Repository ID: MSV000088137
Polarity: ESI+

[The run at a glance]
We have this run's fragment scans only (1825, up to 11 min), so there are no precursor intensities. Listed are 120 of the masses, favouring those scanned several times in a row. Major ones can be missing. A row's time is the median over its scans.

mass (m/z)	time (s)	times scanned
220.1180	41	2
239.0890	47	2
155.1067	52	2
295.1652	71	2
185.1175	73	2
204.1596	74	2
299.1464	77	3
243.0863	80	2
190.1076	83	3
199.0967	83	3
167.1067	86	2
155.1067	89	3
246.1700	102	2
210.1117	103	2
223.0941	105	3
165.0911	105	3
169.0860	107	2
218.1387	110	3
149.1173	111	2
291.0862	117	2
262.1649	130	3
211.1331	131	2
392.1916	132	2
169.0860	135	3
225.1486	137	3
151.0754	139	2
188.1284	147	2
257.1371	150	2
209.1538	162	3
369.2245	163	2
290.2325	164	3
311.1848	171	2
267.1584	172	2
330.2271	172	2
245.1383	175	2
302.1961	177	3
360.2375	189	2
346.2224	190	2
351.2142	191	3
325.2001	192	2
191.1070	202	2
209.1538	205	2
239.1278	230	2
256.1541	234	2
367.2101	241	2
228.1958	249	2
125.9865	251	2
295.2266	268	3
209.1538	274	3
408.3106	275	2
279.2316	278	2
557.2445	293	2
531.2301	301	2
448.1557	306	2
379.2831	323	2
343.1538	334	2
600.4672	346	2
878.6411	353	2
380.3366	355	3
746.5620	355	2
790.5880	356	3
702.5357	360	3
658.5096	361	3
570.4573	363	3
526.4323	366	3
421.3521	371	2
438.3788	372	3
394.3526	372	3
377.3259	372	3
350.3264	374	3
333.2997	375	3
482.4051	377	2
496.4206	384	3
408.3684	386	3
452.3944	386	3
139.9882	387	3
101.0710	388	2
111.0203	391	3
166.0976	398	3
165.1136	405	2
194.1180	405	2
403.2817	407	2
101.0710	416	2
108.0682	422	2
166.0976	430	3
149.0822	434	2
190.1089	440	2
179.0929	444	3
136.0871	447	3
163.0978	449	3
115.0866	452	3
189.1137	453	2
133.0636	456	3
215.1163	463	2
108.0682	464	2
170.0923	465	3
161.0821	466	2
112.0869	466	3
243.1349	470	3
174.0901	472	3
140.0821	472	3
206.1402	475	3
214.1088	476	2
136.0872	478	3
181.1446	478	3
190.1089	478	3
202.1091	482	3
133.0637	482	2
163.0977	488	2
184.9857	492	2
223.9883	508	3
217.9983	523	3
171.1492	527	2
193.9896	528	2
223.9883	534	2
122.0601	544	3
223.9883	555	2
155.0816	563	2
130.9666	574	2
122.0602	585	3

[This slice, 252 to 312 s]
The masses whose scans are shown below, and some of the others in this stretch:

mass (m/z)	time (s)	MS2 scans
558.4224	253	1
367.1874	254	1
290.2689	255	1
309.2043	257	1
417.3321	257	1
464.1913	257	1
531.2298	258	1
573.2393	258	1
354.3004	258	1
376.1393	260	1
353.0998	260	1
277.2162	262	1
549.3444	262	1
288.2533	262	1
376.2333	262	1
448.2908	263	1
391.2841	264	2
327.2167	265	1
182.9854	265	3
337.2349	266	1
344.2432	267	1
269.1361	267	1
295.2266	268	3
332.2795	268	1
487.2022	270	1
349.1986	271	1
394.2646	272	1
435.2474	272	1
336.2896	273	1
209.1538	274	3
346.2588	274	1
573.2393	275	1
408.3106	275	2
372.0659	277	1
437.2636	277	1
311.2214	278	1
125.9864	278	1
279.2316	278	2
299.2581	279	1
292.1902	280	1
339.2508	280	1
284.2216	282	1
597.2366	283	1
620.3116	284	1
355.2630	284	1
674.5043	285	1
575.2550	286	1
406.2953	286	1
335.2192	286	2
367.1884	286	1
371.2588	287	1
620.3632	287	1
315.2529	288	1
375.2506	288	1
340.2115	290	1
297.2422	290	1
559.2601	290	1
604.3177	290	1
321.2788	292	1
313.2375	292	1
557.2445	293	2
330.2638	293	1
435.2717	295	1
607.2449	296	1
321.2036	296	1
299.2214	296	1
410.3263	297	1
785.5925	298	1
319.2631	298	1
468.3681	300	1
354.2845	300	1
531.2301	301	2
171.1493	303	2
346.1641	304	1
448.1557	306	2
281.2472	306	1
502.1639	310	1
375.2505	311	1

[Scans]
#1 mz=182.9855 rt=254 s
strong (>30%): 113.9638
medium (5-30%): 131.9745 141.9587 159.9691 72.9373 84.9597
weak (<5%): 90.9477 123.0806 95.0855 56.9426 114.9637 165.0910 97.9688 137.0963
Likely inorganic or metal-containing ion.

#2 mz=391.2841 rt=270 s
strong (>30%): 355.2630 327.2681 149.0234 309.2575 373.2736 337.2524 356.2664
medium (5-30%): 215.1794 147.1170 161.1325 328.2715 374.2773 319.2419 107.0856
[M+H]+, C24H38O4, CC(CCC(=O)O)C1CCC2C3CCC4CC(O)CCC4(C)C3CC(=O)C12C, 12-Ketolithocholic acid [level 2].
Peaks:
  107.0856 = C8H11+
  147.1170 = C11H15+
  161.1325 = C12H17+
  215.1794 = C16H23+
  309.2575 = C23H33+
  319.2419 = C24H31+
  327.2681 = C23H35O+ loss of CH2O2 + H2O
  337.2524 = C24H33O+ loss of 3 H2O
  355.2630 = C24H35O2+ loss of 2 H2O
  373.2736 = C24H37O3+ loss of H2O

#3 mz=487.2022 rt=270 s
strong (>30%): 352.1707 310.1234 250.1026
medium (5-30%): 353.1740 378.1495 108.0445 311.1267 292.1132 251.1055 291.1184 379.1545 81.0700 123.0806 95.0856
C29H28FN2O4+; most likely C29H27FN2O4 as [M+H]+. No structure assigned.
Possible structures for C29H27FN2O4 [M+H]+ (probability):
  CC(C)c1c(C(=O)Nc2ccc(O)cc2)c(-c2ccccc2)c(-c2ccc(F)cc2)n1CCC(=O)O (in silico) (0.22)
  something else (0.78)
Peaks:
  81.0700 = C6H9+
  95.0856 = C7H11+
  108.0445 = C6H6NO+
  123.0806 = C8H11O+
  250.1026 = C17H13FN+
  291.1184 = C20H16FO+

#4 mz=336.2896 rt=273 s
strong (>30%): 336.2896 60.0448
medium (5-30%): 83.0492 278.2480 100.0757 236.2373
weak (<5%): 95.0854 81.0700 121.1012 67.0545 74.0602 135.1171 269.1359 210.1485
Ion formula C21H38NO2+; adduct and structure open.
Peaks:
  60.0448 = C2H6NO+
  67.0545 = C5H7+
  74.0602 = C3H8NO+
  81.0700 = C6H9+
  83.0492 = C5H7O+
  95.0854 = C7H11+
  100.0757 = C5H10NO+
  121.1012 = C9H13+
  135.1171 = C10H15+
  210.1485 = C12H20NO2+
  236.2373 = C16H30N+
  278.2480 = C18H32NO+ loss of C3H6O
  336.2896 = precursor

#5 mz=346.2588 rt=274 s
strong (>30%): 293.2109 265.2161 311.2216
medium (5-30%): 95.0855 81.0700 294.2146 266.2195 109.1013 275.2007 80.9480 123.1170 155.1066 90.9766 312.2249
C18H36NO5+; most likely C18H32O5 as [M+NH4]+. No structure assigned.
Peaks:
  81.0700 = C6H9+
  95.0855 = C7H11+
  109.1013 = C8H13+
  123.1170 = C9H15+
  155.1066 = C9H15O2+
  265.2161 = C17H29O2+
  275.2007 = C18H27O2+
  293.2109 = C18H29O3+ loss of 2 H2O + NH3
  311.2216 = C18H31O4+ loss of H2O + NH3

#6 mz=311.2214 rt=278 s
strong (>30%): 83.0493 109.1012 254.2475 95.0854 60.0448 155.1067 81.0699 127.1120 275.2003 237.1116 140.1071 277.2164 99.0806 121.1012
Appears at about the same time as scan 5, and the two masses fit one molecule, C18H32O5, as [M+NH4]+ there and [M+H-H2O]+ here. That would make the ion C18H31O4+.
Peaks:
  81.0699 = C6H9+
  83.0493 = C5H7O+
  95.0854 = C7H11+
  99.0806 = C6H11O+
  109.1012 = C8H13+
  121.1012 = C9H13+
  127.1120 = C8H15O+
  155.1067 = C9H15O2+
  275.2003 = C18H27O2+ loss of 2 H2O

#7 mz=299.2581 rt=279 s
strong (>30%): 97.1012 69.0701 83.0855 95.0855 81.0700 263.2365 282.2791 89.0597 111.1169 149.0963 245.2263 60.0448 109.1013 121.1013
Ion formula C18H35O3+; adduct and structure open.
Peaks:
  69.0701 = C5H9+
  81.0700 = C6H9+
  83.0855 = C6H11+
  95.0855 = C7H11+
  97.1012 = C7H13+
  109.1013 = C8H13+
  111.1169 = C8H15+
  121.1013 = C9H13+
  149.0963 = C10H13O+
  245.2263 = C18H29+ loss of 3 H2O
  263.2365 = C18H31O+ loss of 2 H2O

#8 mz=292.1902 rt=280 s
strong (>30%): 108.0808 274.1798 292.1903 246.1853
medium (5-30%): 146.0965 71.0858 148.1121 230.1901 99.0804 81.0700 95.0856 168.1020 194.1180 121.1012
C17H26NO3+; most likely C17H25NO3 as [M+H]+. No structure assigned.
Peaks:
  71.0858 = C5H11+
  81.0700 = C6H9+
  95.0856 = C7H11+
  99.0804 = C6H11O+
  108.0808 = C7H10N+
  121.1012 = C9H13+
  146.0965 = C10H12N+
  148.1121 = C10H14N+
  168.1020 = C9H14NO2+
  194.1180 = C11H16NO2+ loss of C6H10O
  230.1901 = C16H24N+ loss of CH2O3
  246.1853 = C16H24NO+ loss of CH2O2
  274.1798 = C17H24NO2+ loss of H2O
  292.1903 = precursor

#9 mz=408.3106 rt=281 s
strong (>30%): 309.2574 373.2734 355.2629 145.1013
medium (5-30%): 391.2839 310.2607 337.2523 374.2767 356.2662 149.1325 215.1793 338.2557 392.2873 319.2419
Formula C24H38O4, ion [M+NH4]+. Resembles 12-Ketolithocholic acid (CC(CCC(=O)O)C1CCC2C3CCC4CC(O)CCC4(C)C3CC(=O)C12C) but not peak for peak; possibly an isomer.
Peaks:
  145.1013 = C11H13+
  149.1325 = C11H17+
  215.1793 = C16H23+
  309.2574 = C23H33+
  337.2523 = C24H33O+
  355.2629 = C24H35O2+ loss of 2 H2O + NH3
  373.2734 = C24H37O3+ loss of H2O + NH3
  391.2839 = C24H39O4+ loss of NH3

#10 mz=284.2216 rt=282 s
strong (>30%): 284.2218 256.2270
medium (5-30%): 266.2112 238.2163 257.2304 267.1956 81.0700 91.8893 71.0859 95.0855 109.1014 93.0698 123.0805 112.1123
Ion formula C16H30NO3+; adduct and structure open.
Peaks:
  71.0859 = C5H11+
  81.0700 = C6H9+
  93.0698 = C7H9+
  95.0855 = C7H11+
  109.1014 = C8H13+
  112.1123 = C7H14N+
  123.0805 = C8H11O+
  238.2163 = C15H28NO+ loss of CH2O2
  256.2270 = C15H30NO2+ loss of CO
  266.2112 = C16H28NO2+ loss of H2O
  267.1956 = C16H27O3+ loss of NH3
  284.2218 = precursor

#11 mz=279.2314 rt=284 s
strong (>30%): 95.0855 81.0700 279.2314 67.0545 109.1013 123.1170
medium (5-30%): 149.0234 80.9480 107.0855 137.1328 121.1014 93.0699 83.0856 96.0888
Ion formula C18H31O2+; adduct and structure open.
Peaks:
  67.0545 = C5H7+
  81.0700 = C6H9+
  83.0856 = C6H11+
  93.0699 = C7H9+
  95.0855 = C7H11+
  107.0855 = C8H11+
  109.1013 = C8H13+
  121.1014 = C9H13+
  123.1170 = C9H15+
  137.1328 = C10H17+
  279.2314 = precursor

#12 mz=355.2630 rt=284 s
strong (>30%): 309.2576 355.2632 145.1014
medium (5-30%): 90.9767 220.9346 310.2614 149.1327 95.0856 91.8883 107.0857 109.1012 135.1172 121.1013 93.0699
Ion formula C24H35O2+; adduct and structure open. May be an in-source fragment.
Peaks:
  93.0699 = C7H9+
  95.0856 = C7H11+
  107.0857 = C8H11+
  109.1012 = C8H13+
  121.1013 = C9H13+
  135.1172 = C10H15+
  145.1014 = C11H13+
  149.1327 = C11H17+
  309.2576 = C23H33+ loss of CH2O2
  355.2632 = precursor

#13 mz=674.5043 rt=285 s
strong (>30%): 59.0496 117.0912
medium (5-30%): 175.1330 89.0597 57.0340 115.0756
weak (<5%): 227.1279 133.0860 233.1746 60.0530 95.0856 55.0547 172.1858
Best structure, with high confidence: PPG (11), CC(O)COC(C)COC(C)COC(C)COC(C)COC(C)COC(C)COC(C)COC(C)COC(C)COC(C)CO (C33H68O12, [M+NH4]+).
Possible structures for C33H68O12 [M+NH4]+ (probability):
  PPG (11), CC(O)COC(C)COC(C)COC(C)COC(C)COC(C)COC(C)COC(C)COC(C)COC(C)COC(C)CO (0.92)
  something else (0.08)
Peaks:
  57.0340 = C3H5O+
  59.0496 = C3H7O+
  89.0597 = C4H9O2+ (*COC(C)CO)
  115.0756 = C6H11O2+
  117.0912 = C6H13O2+
  175.1330 = C9H19O3+
  227.1279 = C12H19O4+

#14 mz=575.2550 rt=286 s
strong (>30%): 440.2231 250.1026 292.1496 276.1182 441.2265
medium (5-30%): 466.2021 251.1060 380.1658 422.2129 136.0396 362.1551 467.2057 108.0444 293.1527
C33H35FN2O6, [M+H]+: para-Hydroxyatorvastatin or an isomer (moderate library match). CC(C)c1c(C(=O)Nc2ccc(O)cc2)c(-c2ccccc2)c(-c2ccc(F)cc2)n1CCC(O)CC(O)CC(=O)O The spectrum does not separate it from ortho-Hydroxyatorvastatin (CC(C)c1c(C(=O)Nc2ccccc2O)c(-c2ccccc2)c(-c2ccc(F)cc2)n1CCC(O)CC(O)CC(=O)O).
Peaks:
  108.0444 = C6H6NO+
  250.1026 = C17H13FN+
  276.1182 = C19H15FN+
  292.1496 = C20H19FN+

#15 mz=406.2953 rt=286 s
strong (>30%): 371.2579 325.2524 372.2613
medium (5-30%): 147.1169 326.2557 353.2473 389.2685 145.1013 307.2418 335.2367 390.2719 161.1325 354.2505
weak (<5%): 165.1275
C24H40NO4+; most likely C24H36O4 as [M+NH4]+. No structure assigned.
Possible structures for C24H36O4 [M+NH4]+ (probability):
  3,12-Diketocholanic acid, CC(CCC(=O)O)C1CCC2C3CCC4CC(=O)CCC4(C)C3CC(=O)C12C (0.45)
  3,7-Diketocholanic acid, CC(CCC(=O)O)C1CCC2C3C(=O)CC4CC(=O)CCC4(C)C3CCC12C (0.07)
  something else (0.48)
Peaks:
  145.1013 = C11H13+
  147.1169 = C11H15+
  161.1325 = C12H17+
  165.1275 = C11H17O+
  307.2418 = C23H31+
  325.2524 = C23H33O+
  335.2367 = C24H31O+
  353.2473 = C24H33O2+ loss of 2 H2O + NH3
  371.2579 = C24H35O3+ loss of H2O + NH3
  389.2685 = C24H37O4+ loss of NH3

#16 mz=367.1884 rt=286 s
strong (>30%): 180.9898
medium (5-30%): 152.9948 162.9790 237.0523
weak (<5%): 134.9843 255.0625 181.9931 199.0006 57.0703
C16H32O7P+; most likely C16H31O7P as [M+H]+. No structure assigned.
Possible structures for C16H31O7P [M+H]+ (probability):
  CCCCOC(=O)CC(C(=O)O)P(=O)(OCCCC)OCCCC (in silico) (0.07)
  CCCCOC(=O)CC(C(=O)OCCCC)P(=O)(OCC)OCC (in silico) (0.05)
  something else (0.88)
Peaks:
  134.9843 = C3H4O4P+
  152.9948 = C3H6O5P+
  162.9790 = C4H4O5P+
  180.9898 = C4H6O6P+
  237.0523 = C8H14O6P+
  255.0625 = C8H16O7P+

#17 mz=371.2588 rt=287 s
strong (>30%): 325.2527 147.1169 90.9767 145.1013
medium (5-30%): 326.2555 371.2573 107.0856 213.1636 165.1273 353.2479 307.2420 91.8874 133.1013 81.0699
Elutes with scan 15, and together they fit one molecule, C24H36O4, as [M+NH4]+ there and [M+H-H2O]+ here. The ion is then C24H35O3+.
Possible structures for C24H36O4 [M+H-H2O]+ (probability):
  3,12-Diketocholanic acid, CC(CCC(=O)O)C1CCC2C3CCC4CC(=O)CCC4(C)C3CC(=O)C12C (0.42)
  something else (0.58)
Peaks:
  81.0699 = C6H9+
  107.0856 = C8H11+
  133.1013 = C10H13+
  145.1013 = C11H13+
  147.1169 = C11H15+
  165.1273 = C11H17O+
  213.1636 = C16H21+
  307.2420 = C23H31+ loss of CH2O2 + H2O
  325.2527 = C23H33O+ loss of CH2O2
  353.2479 = C24H33O2+ loss of H2O
  371.2573 = precursor

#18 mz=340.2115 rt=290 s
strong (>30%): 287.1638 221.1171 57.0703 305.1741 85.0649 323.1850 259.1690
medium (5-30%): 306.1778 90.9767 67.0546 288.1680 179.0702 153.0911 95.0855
Ion formula C18H30NO5+; adduct and structure open.
Peaks:
  57.0703 = C4H9+
  67.0546 = C5H7+
  85.0649 = C5H9O+
  95.0855 = C7H11+
  153.0911 = C9H13O2+
  179.0702 = C10H11O3+
  221.1171 = C13H17O3+
  259.1690 = C17H23O2+
  287.1638 = C18H23O3+ loss of 2 H2O + NH3
  305.1741 = C18H25O4+ loss of H2O + NH3
  323.1850 = C18H27O5+ loss of NH3

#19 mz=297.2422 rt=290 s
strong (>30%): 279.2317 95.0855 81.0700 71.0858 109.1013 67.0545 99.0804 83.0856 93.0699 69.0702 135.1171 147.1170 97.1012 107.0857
Ion formula C18H33O3+; adduct and structure open.
Peaks:
  67.0545 = C5H7+
  69.0702 = C5H9+
  71.0858 = C5H11+
  81.0700 = C6H9+
  83.0856 = C6H11+
  93.0699 = C7H9+
  95.0855 = C7H11+
  97.1012 = C7H13+
  99.0804 = C6H11O+
  107.0857 = C8H11+
  109.1013 = C8H13+
  135.1171 = C10H15+
  147.1170 = C11H15+
  279.2317 = C18H31O2+ loss of H2O

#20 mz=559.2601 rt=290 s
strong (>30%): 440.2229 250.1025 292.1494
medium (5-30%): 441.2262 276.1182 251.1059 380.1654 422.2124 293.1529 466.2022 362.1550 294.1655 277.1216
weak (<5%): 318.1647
C33H36FN2O5+; most likely C33H35FN2O5 as [M+H]+. No structure assigned.
Peaks:
  250.1025 = C17H13FN+
  276.1182 = C19H15FN+
  292.1494 = C20H19FN+
  294.1655 = C20H21FN+
  318.1647 = C22H21FN+

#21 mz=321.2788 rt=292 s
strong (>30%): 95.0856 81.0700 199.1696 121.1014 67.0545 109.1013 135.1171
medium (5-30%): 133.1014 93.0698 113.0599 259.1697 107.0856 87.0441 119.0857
Ion formula C21H37O2+; adduct and structure open.
Peaks:
  67.0545 = C5H7+
  81.0700 = C6H9+
  87.0441 = C4H7O2+
  93.0698 = C7H9+
  95.0856 = C7H11+
  107.0856 = C8H11+
  109.1013 = C8H13+
  113.0599 = C6H9O2+
  119.0857 = C9H11+
  121.1014 = C9H13+
  133.1014 = C10H13+
  135.1171 = C10H15+
  199.1696 = C12H23O2+

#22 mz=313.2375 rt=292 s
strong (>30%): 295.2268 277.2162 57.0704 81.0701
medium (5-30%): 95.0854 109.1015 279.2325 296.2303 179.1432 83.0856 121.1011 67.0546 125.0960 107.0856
Ion formula C18H33O4+; adduct and structure open.
Possible structures for C18H32O4 [M+H]+ (probability):
  CCCCCC(=O)CCCC(=O)CCCCCCCC(=O)O (in silico) (0.08)
  something else (0.92)
Peaks:
  57.0704 = C4H9+
  67.0546 = C5H7+
  81.0701 = C6H9+
  83.0856 = C6H11+
  95.0854 = C7H11+
  107.0856 = C8H11+
  109.1015 = C8H13+
  121.1011 = C9H13+
  125.0960 = C8H13O+
  179.1432 = C12H19O+
  277.2162 = C18H29O2+ loss of 2 H2O
  295.2268 = C18H31O3+ loss of H2O

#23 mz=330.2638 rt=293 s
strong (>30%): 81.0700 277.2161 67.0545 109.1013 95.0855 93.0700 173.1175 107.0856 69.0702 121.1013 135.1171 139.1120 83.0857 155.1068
C18H36NO4+; most likely C18H32O4 as [M+NH4]+. No structure assigned.
Peaks:
  67.0545 = C5H7+
  69.0702 = C5H9+
  81.0700 = C6H9+
  83.0857 = C6H11+
  93.0700 = C7H9+
  95.0855 = C7H11+
  107.0856 = C8H11+
  109.1013 = C8H13+
  121.1013 = C9H13+
  135.1171 = C10H15+
  139.1120 = C9H15O+
  155.1068 = C9H15O2+
  173.1175 = C9H17O3+
  277.2161 = C18H29O2+ loss of 2 H2O + NH3

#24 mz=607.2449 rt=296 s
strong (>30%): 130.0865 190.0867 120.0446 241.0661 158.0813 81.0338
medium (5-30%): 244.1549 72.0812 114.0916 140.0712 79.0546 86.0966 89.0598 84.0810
Fragments with one fitting formula: 158.0813 C7H12NO3+, 140.0712 C7H10NO2+, 130.0865 C6H12NO2+, 114.0916 C6H12NO+, 89.0598 C4H9O2+, 86.0966 C5H12N+, 84.0810 C5H10N+, 81.0338 C5H5O+, 79.0546 C6H7+, 72.0812 C4H10N+. Possible markers: 89.0598 (polyethylene glycol unit), 86.0966 (leucine or isoleucine immonium), 84.0810 (lysine or pipecolate immonium). Candidate ion formulas, none certain: C24H39N4O14+, score 0.48. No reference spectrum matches.

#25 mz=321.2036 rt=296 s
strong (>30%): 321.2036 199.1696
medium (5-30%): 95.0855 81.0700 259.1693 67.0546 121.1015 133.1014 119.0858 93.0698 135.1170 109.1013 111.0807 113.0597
Ion formula C17H30NaO4+; adduct and structure open. Another ion of the same compound would help confirm this.
Peaks:
  67.0546 = C5H7+
  81.0700 = C6H9+
  93.0698 = C7H9+
  95.0855 = C7H11+
  109.1013 = C8H13+
  111.0807 = C7H11O+
  113.0597 = C6H9O2+
  119.0858 = C9H11+
  121.1015 = C9H13+
  133.1014 = C10H13+
  135.1170 = C10H15+
  199.1696 = C12H23O2+
  321.2036 = precursor

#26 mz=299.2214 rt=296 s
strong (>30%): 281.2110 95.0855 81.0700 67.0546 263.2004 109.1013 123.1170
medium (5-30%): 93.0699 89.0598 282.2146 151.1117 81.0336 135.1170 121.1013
Ion formula C17H31O4+; adduct and structure open.
Peaks:
  67.0546 = C5H7+
  81.0336 = C5H5O+
  81.0700 = C6H9+
  93.0699 = C7H9+
  95.0855 = C7H11+
  109.1013 = C8H13+
  121.1013 = C9H13+
  123.1170 = C9H15+
  135.1170 = C10H15+
  151.1117 = C10H15O+
  263.2004 = C17H27O2+ loss of 2 H2O
  281.2110 = C17H29O3+ loss of H2O

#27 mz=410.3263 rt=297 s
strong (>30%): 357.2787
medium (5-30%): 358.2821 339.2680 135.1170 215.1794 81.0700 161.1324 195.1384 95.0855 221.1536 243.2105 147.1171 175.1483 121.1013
C24H40O4, seen as [M+NH4]+. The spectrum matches Deoxycholic acid, CC(CCC(=O)O)C1CCC2C3CCC4CC(O)CCC4(C)C3CC(O)C12C (MSI level 2). Alternative with the same formula: ChenoDeoxyCholic acid (CC(CCC(=O)O)C1CCC2C3C(O)CC4CC(O)CCC4(C)C3CCC12C).
Peaks:
  81.0700 = C6H9+
  95.0855 = C7H11+
  121.1013 = C9H13+
  135.1170 = C10H15+
  147.1171 = C11H15+
  161.1324 = C12H17+
  175.1483 = C13H19+
  195.1384 = C12H19O2+
  215.1794 = C16H23+
  221.1536 = C14H21O2+
  339.2680 = C24H35O+
  357.2787 = C24H37O2+ loss of 2 H2O + NH3

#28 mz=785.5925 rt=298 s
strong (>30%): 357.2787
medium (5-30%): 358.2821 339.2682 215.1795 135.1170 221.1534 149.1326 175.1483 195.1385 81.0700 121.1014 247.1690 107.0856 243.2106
Comes out with scan 27, and together they fit one molecule, C24H40O4, as [M+NH4]+ there and [2M+H]+ here. The ion is then C48H81O8+.
Peaks:
  81.0700 = C6H9+
  107.0856 = C8H11+
  121.1014 = C9H13+
  135.1170 = C10H15+
  149.1326 = C11H17+
  175.1483 = C13H19+
  195.1385 = C12H19O2+
  215.1795 = C16H23+
  221.1534 = C14H21O2+
  243.2106 = C18H27+
  247.1690 = C16H23O2+
  339.2682 = C24H35O+
  357.2787 = C24H37O2+

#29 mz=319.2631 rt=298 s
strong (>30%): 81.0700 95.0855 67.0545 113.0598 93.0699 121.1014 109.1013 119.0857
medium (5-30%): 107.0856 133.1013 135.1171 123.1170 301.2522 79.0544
Ion formula C21H35O2+; adduct and structure open.
Peaks:
  67.0545 = C5H7+
  79.0544 = C6H7+
  81.0700 = C6H9+
  93.0699 = C7H9+
  95.0855 = C7H11+
  107.0856 = C8H11+
  109.1013 = C8H13+
  113.0598 = C6H9O2+
  119.0857 = C9H11+
  121.1014 = C9H13+
  123.1170 = C9H15+
  133.1013 = C10H13+
  135.1171 = C10H15+
  301.2522 = C21H33O+ loss of H2O

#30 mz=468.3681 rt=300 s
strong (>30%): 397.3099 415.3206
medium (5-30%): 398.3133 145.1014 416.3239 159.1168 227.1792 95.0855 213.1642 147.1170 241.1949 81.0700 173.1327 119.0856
[M+NH4]+ of trihydroxycholestanoic acid (C27H46O5); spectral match. CC(CCCC(C)C1CCC2C3C(O)CC4CC(O)CCC4(C)C3CC(O)C12C)C(=O)O.
Peaks:
  81.0700 = C6H9+
  95.0855 = C7H11+
  119.0856 = C9H11+
  145.1014 = C11H13+
  147.1170 = C11H15+
  159.1168 = C12H15+
  173.1327 = C13H17+
  213.1642 = C16H21+
  227.1792 = C17H23+
  241.1949 = C18H25+
  397.3099 = C27H41O2+
  415.3206 = C27H43O3+ loss of 2 H2O + NH3

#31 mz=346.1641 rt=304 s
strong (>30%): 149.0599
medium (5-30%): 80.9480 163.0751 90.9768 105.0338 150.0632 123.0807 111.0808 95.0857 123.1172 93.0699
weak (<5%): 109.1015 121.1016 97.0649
C19H24NO5+; most likely C19H20O5 as [M+NH4]+. No structure assigned.
Possible structures for C19H20O5 [M+NH4]+ (probability):
  3-(2-benzoyloxyethoxy)propyl benzoate, O=C(OCCCOCCOC(=O)c1ccccc1)c1ccccc1 (0.16)
  2-(2-benzoyloxypropoxy)ethyl benzoate, CC(COCCOC(=O)c1ccccc1)OC(=O)c1ccccc1 (0.08)
  something else (0.76)
Peaks:
  93.0699 = C7H9+
  95.0857 = C7H11+
  97.0649 = C6H9O+
  105.0338 = C7H5O+
  109.1015 = C8H13+
  111.0808 = C7H11O+
  121.1016 = C9H13+
  123.0807 = C8H11O+
  123.1172 = C9H15+
  149.0599 = C9H9O2+
  163.0751 = C10H11O2+

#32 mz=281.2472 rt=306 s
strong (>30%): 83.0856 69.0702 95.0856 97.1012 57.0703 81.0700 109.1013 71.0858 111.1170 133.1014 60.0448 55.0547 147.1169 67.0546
Ion formula C18H33O2+; adduct and structure open.
Peaks:
  55.0547 = C4H7+
  57.0703 = C4H9+
  67.0546 = C5H7+
  69.0702 = C5H9+
  71.0858 = C5H11+
  81.0700 = C6H9+
  83.0856 = C6H11+
  95.0856 = C7H11+
  97.1012 = C7H13+
  109.1013 = C8H13+
  111.1170 = C8H15+
  133.1014 = C10H13+
  147.1169 = C11H15+

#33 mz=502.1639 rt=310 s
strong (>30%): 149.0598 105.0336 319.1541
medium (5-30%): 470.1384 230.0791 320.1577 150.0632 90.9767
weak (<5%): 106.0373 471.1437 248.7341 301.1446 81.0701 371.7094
Losses from the precursor: CH4O to 470.1384. Candidate ion formulas, none certain: C24H28N3O7S+, score 0.21. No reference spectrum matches.

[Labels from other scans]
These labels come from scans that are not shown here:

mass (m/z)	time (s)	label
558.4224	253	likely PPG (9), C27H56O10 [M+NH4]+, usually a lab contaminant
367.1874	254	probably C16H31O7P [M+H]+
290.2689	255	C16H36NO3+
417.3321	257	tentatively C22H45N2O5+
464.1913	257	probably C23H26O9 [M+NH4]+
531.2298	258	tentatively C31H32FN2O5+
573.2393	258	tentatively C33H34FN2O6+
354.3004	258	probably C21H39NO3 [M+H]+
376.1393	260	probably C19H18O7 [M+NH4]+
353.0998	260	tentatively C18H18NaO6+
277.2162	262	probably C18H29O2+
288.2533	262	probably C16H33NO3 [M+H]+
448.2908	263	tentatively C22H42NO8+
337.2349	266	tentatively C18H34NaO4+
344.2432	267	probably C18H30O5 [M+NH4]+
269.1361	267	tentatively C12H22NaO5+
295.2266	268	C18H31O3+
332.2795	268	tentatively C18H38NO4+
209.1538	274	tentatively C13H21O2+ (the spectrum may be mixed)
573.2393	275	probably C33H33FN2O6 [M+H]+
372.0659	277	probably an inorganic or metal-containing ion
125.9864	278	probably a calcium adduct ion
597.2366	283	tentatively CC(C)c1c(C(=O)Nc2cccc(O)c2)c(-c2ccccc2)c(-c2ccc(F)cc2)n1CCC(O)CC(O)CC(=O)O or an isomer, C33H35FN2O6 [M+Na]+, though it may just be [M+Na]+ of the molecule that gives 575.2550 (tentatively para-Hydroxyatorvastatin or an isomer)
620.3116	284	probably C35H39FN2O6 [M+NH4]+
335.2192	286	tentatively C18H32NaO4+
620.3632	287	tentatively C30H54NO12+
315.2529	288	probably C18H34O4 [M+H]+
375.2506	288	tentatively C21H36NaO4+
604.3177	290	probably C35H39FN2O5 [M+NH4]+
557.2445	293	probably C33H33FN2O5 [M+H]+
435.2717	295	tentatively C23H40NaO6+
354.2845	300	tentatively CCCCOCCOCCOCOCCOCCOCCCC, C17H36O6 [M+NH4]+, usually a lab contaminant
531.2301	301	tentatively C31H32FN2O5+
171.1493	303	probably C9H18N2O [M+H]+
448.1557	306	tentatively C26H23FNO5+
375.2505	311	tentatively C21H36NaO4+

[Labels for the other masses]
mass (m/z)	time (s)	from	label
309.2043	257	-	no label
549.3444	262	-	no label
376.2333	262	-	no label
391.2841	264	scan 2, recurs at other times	putatively 12-Ketolithocholic acid, C24H38O4 [M+H]+ (perhaps background, or a peak's tail)
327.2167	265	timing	probably [M+H]+ of the molecule that gives 344.2432 (C18H30O5)
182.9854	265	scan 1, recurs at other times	probably an inorganic or metal-containing ion (perhaps background, or a peak's tail)
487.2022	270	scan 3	probably C29H27FN2O4 [M+H]+
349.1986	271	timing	probably [M+Na]+ of the molecule that gives 344.2432 (C18H30O5)
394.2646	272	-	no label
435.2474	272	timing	probably [M+2Na-H]+ of the molecule that gives 408.3106 (tentatively 12-Ketolithocholic acid or an isomer)
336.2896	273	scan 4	C21H38NO2+
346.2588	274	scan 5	probably C18H32O5 [M+NH4]+
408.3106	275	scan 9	tentatively 12-Ketolithocholic acid or an isomer, C24H38O4 [M+NH4]+
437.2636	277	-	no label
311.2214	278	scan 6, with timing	probably [M+H-H2O]+ of the molecule that gives 346.2588 (C18H32O5)
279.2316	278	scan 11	C18H31O2+
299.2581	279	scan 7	C18H35O3+
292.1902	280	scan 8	probably C17H25NO3 [M+H]+
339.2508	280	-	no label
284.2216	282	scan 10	C16H30NO3+
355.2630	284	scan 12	C24H35O2+
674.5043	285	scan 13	PPG (11), C33H68O12 [M+NH4]+, usually a lab contaminant
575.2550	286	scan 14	tentatively para-Hydroxyatorvastatin or an isomer, C33H35FN2O6 [M+H]+
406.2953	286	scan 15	probably C24H36O4 [M+NH4]+
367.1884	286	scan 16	probably C16H31O7P [M+H]+
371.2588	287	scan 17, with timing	probably [M+H-H2O]+ of the molecule that gives 406.2953 (C24H36O4)
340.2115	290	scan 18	C18H30NO5+
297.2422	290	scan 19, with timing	probably [M+H-H2O]+ of the molecule that gives 315.2529 (C18H34O4)
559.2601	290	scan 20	probably C33H35FN2O5 [M+H]+
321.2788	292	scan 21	C21H37O2+
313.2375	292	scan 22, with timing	probably [M+H]+ of the molecule that gives 330.2638 (C18H32O4)
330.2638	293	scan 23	probably C18H32O4 [M+NH4]+
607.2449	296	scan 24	no label
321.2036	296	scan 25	probably C17H30NaO4+
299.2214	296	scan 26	C17H31O4+
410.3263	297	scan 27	putatively Deoxycholic acid or an isomer, C24H40O4 [M+NH4]+
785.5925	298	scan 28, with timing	probably [2M+H]+ of the molecule that gives 410.3263 (putatively Deoxycholic acid or an isomer)
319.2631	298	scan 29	C21H35O2+
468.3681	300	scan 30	putatively trihydroxycholestanoic acid, C27H46O5 [M+NH4]+
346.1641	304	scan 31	probably C19H20O5 [M+NH4]+
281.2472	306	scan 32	C18H33O2+
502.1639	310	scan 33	no label

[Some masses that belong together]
- At 267 s, 3 masses probably come from one molecule, C18H30O5: 344.2432 [M+NH4]+, 327.2167 [M+H]+ and 349.1986 [M+Na]+.
- At 274 s, 2 masses probably come from one molecule, C18H32O5: 346.2588 [M+NH4]+ and 311.2214 [M+H-H2O]+.
- At 275 s, 2 masses probably come from one molecule, tentatively 12-Ketolithocholic acid or an isomer (C24H38O4): 408.3106 [M+NH4]+ and 435.2474 [M+2Na-H]+.
- At 286 s, 2 masses probably come from one molecule, C24H36O4: 406.2953 [M+NH4]+ and 371.2588 [M+H-H2O]+.
- At 288 s, 2 masses probably come from one molecule, C18H34O4: 315.2529 [M+H]+ and 297.2422 [M+H-H2O]+.
- At 293 s, 2 masses probably come from one molecule, C18H32O4: 330.2638 [M+NH4]+ and 313.2375 [M+H]+.
- At 297 s, 2 masses probably come from one molecule, putatively Deoxycholic acid or an isomer (C24H40O4): 410.3263 [M+NH4]+ and 785.5925 [2M+H]+.